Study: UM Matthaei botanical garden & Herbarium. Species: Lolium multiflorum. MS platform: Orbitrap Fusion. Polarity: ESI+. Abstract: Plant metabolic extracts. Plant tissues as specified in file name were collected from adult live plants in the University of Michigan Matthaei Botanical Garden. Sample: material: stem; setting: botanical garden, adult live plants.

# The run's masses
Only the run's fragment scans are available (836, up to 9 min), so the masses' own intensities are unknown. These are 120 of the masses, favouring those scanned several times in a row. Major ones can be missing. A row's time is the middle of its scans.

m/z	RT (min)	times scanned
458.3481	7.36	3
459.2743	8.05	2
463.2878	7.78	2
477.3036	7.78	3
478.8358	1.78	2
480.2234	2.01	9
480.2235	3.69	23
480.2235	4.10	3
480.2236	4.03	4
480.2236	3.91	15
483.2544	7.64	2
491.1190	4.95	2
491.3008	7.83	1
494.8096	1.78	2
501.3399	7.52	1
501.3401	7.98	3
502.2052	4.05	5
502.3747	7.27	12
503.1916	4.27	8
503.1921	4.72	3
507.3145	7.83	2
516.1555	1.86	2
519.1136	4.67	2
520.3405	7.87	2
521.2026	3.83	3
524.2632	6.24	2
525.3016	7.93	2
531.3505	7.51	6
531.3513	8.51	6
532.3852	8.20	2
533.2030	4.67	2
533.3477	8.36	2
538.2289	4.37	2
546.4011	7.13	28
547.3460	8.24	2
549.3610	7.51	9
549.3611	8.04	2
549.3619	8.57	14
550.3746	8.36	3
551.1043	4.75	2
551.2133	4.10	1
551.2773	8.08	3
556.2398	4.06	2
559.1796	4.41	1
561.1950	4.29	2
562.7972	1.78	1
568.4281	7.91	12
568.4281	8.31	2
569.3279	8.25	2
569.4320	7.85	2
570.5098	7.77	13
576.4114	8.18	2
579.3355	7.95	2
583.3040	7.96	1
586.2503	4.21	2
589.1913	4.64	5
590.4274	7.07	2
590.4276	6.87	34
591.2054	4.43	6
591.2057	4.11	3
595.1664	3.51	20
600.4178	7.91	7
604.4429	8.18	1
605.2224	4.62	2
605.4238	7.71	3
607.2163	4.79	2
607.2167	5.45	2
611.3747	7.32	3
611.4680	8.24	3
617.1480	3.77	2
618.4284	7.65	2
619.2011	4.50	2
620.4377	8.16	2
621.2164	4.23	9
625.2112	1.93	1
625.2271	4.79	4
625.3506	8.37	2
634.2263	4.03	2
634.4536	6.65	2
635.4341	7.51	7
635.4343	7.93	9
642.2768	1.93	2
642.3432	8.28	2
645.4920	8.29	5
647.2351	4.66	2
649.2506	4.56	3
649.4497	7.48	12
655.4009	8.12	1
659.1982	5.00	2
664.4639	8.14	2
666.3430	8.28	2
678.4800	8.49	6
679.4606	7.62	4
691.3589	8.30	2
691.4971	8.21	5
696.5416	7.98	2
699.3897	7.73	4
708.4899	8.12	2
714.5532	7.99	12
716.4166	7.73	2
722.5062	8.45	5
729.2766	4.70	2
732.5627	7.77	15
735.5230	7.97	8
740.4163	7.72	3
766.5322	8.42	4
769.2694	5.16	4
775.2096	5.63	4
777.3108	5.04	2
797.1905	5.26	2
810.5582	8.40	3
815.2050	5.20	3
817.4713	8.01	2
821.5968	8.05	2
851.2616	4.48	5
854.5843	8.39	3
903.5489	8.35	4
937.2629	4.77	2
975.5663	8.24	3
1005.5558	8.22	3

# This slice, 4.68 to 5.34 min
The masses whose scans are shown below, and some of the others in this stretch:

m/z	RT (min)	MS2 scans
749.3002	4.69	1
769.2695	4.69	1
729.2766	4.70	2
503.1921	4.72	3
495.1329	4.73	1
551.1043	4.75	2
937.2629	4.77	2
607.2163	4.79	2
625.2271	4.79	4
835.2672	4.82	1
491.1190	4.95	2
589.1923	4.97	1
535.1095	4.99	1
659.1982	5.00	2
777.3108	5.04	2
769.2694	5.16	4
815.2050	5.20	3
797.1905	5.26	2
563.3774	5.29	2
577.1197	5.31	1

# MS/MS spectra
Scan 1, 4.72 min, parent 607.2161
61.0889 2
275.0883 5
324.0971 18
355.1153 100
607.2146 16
Tentative composition C31H36NaO11+. This scan alone may not settle the call. Estimated probability 0.88.
Annotated peaks:
607.2146: C31H36NaO11+ precursor
355.1153: C18H20NaO6+
324.0971: C17H17NaO5+•
275.0883: C13H16NaO5+

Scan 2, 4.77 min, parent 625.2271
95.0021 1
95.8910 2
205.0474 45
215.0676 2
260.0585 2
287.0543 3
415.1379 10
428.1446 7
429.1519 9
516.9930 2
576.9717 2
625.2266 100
Tentative composition C31H38NaO12+. Estimated probability 0.67.
Annotated peaks:
625.2266: C31H38NaO12+ precursor
429.1519: C21H26NaO8+
428.1446: C21H25NaO8+•
215.0676: C11H12NaO3+
205.0474: C9H10NaO4+

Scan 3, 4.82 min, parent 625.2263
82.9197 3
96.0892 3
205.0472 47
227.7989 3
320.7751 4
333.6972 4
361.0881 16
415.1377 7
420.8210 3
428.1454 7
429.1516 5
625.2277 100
Tentative composition C31H38NaO12+. This scan alone may not settle the call. Estimated probability 0.69.
Annotated peaks:
625.2277: C31H38NaO12+ precursor
429.1516: C21H26NaO8+
205.0472: C9H10NaO4+

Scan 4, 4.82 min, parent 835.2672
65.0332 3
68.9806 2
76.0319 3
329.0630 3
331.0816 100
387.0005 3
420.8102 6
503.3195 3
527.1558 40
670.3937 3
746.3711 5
Likely formula C39H46O20 ([M+H]+, ion C39H47O20+). This scan alone may not settle the call. Estimated probability 0.70.
Annotated peaks:
527.1558: C27H27O11+
331.0816: C17H15O7+

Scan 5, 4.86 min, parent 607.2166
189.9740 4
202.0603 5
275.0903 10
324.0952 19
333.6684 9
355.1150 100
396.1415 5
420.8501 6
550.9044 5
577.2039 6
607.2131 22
Tentative composition C31H36NaO11+. This scan alone may not settle the call. Estimated probability 0.61.
Annotated peaks:
607.2131: C31H36NaO11+ precursor
577.2039: C30H34NaO10+ (CH2O lost)
355.1150: C18H20NaO6+
275.0903: C13H16NaO5+

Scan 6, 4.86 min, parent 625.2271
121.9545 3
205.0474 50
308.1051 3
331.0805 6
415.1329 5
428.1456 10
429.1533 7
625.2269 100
Tentative composition C31H38NaO12+. Estimated probability 0.67.
Annotated peaks:
625.2269: C31H38NaO12+ precursor
205.0474: C9H10NaO4+

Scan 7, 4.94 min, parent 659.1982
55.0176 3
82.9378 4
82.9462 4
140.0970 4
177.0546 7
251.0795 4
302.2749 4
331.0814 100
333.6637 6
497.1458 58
Likely formula C30H36O15 ([M+Na]+, ion C30H36NaO15+). This scan alone may not settle the call. Estimated probability 0.79.
Annotated peaks:
497.1458: C26H25O10+
331.0814: C17H15O7+
177.0546: C10H9O3+

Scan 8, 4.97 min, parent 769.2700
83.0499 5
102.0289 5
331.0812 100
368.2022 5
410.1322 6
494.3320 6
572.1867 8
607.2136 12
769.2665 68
Likely formula C37H46O16 ([M+Na]+, ion C37H46NaO16+). This scan alone may not settle the call. Estimated probability 0.71.
Annotated peaks:
769.2665: C37H46NaO16+ precursor
607.2136: C31H36NaO11+
331.0812: C17H15O7+
83.0499: C5H7O+

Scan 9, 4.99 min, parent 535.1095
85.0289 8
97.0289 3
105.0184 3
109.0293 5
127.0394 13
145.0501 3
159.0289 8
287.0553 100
Likely UNII-Y21Y84KXUM, O=C(O)CC(=O)OCC1OC(Oc2c(-c3ccc(O)cc3)oc3cc(O)cc(O)c3c2=O)C(O)C(O)C1O or a close isomer (C24H22O14, [M+H]+). Estimated probability 0.75. Likely class: Flavonoids.
Annotated peaks:
287.0553: C15H11O6+
159.0289: C6H7O5+
127.0394: C6H7O3+
109.0293: C6H5O2+
85.0289: C4H5O2+

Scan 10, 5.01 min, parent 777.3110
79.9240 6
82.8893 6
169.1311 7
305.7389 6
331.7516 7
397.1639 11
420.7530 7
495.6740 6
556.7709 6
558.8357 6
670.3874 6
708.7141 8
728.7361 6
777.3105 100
Tentative composition C40H50NaO14+. This scan alone may not settle the call.

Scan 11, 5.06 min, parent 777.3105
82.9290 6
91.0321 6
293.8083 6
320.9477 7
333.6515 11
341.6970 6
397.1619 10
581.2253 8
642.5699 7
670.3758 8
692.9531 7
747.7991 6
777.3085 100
Tentative composition C40H50NaO14+. This scan alone may not settle the call.

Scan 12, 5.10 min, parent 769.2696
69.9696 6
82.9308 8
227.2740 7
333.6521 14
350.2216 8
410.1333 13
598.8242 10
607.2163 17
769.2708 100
Likely formula C37H46O16 ([M+Na]+, ion C37H46NaO16+). This scan alone may not settle the call. Estimated probability 0.88.
Annotated peaks:
769.2708: C37H46NaO16+ precursor
607.2163: C31H36NaO11+
410.1333: C21H23NaO7+•
350.2216: C22H31NaO2+•
227.2740: C16H35+

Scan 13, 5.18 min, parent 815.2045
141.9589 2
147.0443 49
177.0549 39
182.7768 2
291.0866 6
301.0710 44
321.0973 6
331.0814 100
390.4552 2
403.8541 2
Likely COc1cc(-c2cc(=O)c3c(O)cc(OC4OC(C(=O)O)C(O)C(O)C4OC4OC(COC(=O)C=Cc5ccc(O)cc5)C(O)C(O)C4O)cc3o2)cc(OC)c1O or a close isomer (C38H38O20, [M+H]+). Estimated probability 0.85.
Annotated peaks:
331.0814: C17H15O7+
321.0973: C16H17O7+
301.0710: C16H13O6+
291.0866: C15H15O6+
177.0549: C10H9O3+
147.0443: C9H7O2+

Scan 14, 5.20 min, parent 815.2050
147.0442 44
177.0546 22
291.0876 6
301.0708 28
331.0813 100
Likely COc1cc(-c2cc(=O)c3c(O)cc(OC4OC(C(=O)O)C(O)C(O)C4OC4OC(COC(=O)C=Cc5ccc(O)cc5)C(O)C(O)C4O)cc3o2)cc(OC)c1O or a close isomer (C38H38O20, [M+H]+). Estimated probability 0.85.
Annotated peaks:
331.0813: C17H15O7+
301.0708: C16H13O6+
291.0876: C15H15O6+
177.0546: C10H9O3+
147.0442: C9H7O2+

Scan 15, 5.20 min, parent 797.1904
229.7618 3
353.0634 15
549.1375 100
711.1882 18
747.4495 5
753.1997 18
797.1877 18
Tentative composition C38H37O19+. Another ion of the same compound would help confirm this. Estimated probability 0.67.
Annotated peaks:
797.1877: C38H37O19+ precursor
549.1375: C29H25O11+

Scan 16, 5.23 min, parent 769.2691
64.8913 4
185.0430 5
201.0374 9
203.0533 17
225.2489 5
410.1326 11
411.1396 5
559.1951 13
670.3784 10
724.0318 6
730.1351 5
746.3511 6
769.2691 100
Likely formula C37H46O16 ([M+Na]+, ion C37H46NaO16+). Estimated probability 0.88.
Annotated peaks:
769.2691: C37H46NaO16+ precursor
559.1951: C30H32NaO9+
411.1396: C30H19O2+
203.0533: C6H12NaO6+
201.0374: C6H10NaO6+
185.0430: C6H10NaO5+

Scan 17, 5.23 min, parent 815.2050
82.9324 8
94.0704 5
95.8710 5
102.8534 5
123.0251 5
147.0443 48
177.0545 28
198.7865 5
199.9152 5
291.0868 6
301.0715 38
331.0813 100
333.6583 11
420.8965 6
Likely COc1cc(-c2cc(=O)c3c(O)cc(OC4OC(C(=O)O)C(O)C(O)C4OC4OC(COC(=O)C=Cc5ccc(O)cc5)C(O)C(O)C4O)cc3o2)cc(OC)c1O or a close isomer (C38H38O20, [M+H]+). Estimated probability 0.83. Likely class: Flavonoids.
Annotated peaks:
331.0813: C17H15O7+
301.0715: C16H13O6+
291.0868: C15H15O6+
177.0545: C10H9O3+
147.0443: C9H7O2+

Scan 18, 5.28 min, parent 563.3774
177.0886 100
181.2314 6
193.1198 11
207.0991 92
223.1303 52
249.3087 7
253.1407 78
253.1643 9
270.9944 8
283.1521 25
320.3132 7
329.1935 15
Tentative formulas, best first: C27H56NaO10+ 0.25. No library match.

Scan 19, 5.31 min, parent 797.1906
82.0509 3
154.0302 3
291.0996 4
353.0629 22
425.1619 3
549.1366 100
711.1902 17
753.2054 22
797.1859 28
Tentative composition C33H40NaO21+. The selected precursor is its M+2 isotope peak. Estimated probability 0.50.

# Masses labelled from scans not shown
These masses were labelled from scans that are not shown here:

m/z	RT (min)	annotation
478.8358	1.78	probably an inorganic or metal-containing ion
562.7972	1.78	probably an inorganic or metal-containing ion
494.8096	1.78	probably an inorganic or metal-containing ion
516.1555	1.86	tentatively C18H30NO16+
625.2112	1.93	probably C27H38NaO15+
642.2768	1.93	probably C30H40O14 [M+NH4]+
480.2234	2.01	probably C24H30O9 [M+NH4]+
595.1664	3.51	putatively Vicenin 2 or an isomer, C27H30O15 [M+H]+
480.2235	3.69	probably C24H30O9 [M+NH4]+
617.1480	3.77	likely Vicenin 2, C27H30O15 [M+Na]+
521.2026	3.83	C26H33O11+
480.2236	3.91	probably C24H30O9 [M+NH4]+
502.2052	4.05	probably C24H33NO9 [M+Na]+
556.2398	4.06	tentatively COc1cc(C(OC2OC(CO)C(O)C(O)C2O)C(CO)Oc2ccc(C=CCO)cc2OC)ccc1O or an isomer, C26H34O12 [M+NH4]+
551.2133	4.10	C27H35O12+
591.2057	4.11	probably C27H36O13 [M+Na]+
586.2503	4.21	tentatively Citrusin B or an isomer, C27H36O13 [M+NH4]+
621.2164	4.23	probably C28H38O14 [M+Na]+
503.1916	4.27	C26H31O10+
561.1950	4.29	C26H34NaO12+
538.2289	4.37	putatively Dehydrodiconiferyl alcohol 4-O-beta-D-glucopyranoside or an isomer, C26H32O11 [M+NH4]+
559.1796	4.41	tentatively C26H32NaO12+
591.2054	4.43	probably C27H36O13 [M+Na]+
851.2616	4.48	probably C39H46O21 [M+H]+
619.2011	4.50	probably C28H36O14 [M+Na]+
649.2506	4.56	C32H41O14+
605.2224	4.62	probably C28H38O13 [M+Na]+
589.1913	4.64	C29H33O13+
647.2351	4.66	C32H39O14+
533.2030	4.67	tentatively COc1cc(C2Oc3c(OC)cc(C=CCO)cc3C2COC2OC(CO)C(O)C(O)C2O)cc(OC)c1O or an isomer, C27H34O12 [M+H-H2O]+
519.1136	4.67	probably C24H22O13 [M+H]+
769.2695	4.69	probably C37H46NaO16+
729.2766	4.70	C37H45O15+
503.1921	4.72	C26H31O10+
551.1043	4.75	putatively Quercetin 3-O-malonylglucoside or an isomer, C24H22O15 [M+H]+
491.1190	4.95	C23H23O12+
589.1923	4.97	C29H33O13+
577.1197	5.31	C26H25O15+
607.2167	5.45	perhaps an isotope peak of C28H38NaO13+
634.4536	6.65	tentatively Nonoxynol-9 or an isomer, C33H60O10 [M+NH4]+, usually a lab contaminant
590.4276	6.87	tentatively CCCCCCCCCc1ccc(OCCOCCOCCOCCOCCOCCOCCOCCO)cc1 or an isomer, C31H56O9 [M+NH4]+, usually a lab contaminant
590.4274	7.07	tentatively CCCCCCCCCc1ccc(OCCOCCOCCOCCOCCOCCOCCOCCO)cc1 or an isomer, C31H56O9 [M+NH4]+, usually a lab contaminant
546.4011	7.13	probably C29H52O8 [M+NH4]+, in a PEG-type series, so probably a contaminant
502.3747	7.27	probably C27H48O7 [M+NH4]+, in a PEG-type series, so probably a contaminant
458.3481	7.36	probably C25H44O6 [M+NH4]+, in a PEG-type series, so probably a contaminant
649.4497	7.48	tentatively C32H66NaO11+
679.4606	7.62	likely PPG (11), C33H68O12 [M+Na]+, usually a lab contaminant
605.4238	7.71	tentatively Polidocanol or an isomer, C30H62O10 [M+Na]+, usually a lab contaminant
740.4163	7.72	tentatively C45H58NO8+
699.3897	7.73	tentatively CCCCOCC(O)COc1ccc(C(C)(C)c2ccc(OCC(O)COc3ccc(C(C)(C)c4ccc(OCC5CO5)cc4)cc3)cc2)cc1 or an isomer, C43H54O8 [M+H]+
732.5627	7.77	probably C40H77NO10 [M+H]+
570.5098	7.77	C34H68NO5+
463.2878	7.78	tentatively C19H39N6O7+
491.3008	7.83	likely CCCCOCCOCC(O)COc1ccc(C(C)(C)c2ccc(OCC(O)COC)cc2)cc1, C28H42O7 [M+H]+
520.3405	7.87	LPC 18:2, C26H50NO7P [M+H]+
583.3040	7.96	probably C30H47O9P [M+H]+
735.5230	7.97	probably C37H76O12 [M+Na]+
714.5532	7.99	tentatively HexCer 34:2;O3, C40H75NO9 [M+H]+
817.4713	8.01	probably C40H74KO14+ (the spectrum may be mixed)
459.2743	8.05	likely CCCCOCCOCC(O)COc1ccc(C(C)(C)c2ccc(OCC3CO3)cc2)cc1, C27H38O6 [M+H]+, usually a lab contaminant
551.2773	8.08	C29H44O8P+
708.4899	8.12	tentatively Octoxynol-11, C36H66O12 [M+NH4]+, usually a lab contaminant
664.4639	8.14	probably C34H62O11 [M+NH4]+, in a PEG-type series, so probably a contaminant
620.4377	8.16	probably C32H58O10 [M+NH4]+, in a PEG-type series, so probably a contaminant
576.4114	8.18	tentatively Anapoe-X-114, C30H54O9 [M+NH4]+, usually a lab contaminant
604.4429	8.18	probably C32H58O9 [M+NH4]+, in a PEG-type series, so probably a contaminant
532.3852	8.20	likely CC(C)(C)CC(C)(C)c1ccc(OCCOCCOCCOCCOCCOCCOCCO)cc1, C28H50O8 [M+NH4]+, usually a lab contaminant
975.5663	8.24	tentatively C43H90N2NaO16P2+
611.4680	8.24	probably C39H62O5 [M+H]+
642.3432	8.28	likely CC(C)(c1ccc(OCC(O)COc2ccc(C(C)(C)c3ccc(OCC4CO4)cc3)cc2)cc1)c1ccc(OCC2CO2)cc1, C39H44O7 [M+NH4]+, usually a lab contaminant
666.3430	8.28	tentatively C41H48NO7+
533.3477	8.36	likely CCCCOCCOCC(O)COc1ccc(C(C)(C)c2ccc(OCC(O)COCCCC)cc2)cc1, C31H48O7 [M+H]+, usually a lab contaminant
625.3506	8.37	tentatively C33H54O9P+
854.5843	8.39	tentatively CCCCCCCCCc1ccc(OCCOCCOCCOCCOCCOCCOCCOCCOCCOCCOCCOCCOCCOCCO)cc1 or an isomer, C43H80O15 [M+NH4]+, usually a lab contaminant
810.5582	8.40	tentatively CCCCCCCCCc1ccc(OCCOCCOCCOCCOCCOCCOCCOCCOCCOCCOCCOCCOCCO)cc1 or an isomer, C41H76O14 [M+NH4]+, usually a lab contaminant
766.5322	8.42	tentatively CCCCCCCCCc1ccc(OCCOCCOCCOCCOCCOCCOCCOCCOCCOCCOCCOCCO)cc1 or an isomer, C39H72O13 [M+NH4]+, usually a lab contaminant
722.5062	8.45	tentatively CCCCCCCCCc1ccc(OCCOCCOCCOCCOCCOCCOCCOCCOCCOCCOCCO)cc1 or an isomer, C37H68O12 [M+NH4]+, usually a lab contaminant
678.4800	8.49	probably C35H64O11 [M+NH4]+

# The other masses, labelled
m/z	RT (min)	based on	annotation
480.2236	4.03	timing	probably [M+H]+ of the molecule that gives 502.2052 (C24H33NO9)
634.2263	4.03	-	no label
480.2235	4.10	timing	probably [M+H]+ of the molecule that gives 502.2052 (C24H33NO9)
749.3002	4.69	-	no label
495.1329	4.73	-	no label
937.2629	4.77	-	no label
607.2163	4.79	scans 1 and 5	tentatively C31H36NaO11+
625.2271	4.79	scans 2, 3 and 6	tentatively C31H38NaO12+
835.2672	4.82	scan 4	probably C39H46O20 [M+H]+
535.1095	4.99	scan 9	likely UNII-Y21Y84KXUM or an isomer, C24H22O14 [M+H]+
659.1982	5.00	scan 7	probably C30H36O15 [M+Na]+
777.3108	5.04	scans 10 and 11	tentatively C40H50NaO14+
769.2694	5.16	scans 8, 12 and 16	probably C37H46O16 [M+Na]+
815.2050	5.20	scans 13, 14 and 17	likely COc1cc(-c2cc(=O)c3c(O)cc(OC4OC(C(=O)O)C(O)C(O)C4OC4OC(COC(=O)C=Cc5ccc(O)cc5)C(O)C(O)C4O)cc3o2)cc(OC)c1O or an isomer, C38H38O20 [M+H]+
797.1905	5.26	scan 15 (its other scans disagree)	tentatively C38H37O19+
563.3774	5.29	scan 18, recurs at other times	no label (perhaps background, or a peak's tail)
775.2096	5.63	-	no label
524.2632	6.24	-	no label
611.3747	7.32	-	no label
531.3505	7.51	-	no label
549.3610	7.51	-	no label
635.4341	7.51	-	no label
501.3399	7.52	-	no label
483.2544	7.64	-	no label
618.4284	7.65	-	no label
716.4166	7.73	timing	probably [M+NH4]+ of the molecule that gives 699.3897 (C43H54O8)
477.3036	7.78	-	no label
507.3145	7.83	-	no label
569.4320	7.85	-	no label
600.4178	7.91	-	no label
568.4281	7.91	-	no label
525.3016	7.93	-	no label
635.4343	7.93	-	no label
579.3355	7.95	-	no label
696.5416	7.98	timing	probably [M+H-H2O]+ of the molecule that gives 714.5532 (tentatively HexCer 34:2;O3)
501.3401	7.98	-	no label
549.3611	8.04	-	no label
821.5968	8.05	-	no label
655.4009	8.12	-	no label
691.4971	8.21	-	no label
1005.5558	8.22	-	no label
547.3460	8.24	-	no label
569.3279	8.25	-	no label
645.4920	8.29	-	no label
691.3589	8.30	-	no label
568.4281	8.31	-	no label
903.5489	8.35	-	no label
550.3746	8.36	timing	probably [M+NH4]+ of the molecule that gives 533.3477 (C31H48O7), usually a lab contaminant
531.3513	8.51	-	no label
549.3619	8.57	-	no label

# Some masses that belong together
- At 4.05 min, 3 masses probably come from one molecule, C24H33NO9: 502.2052 [M+Na]+, 480.2235 [M+H]+ and 480.2236 [M+H]+.
- At 7.73 min, 2 masses probably come from one molecule, tentatively CCCCOCC(O)COc1ccc(C(C)(C)c2ccc(OCC(O)COc3ccc(C(C)(C)c4ccc(OCC5CO5)cc4)cc3)cc2)cc1 or an isomer (C43H54O8): 699.3897 [M+H]+ and 716.4166 [M+NH4]+.
- At 7.99 min, 2 masses probably come from one molecule, tentatively HexCer 34:2;O3 (C40H75NO9): 714.5532 [M+H]+ and 696.5416 [M+H-H2O]+.
- At 8.36 min, 2 masses probably come from one molecule, likely CCCCOCCOCC(O)COc1ccc(C(C)(C)c2ccc(OCC(O)COCCCC)cc2)cc1 (C31H48O7), usually a lab contaminant: 533.3477 [M+H]+ and 550.3746 [M+NH4]+.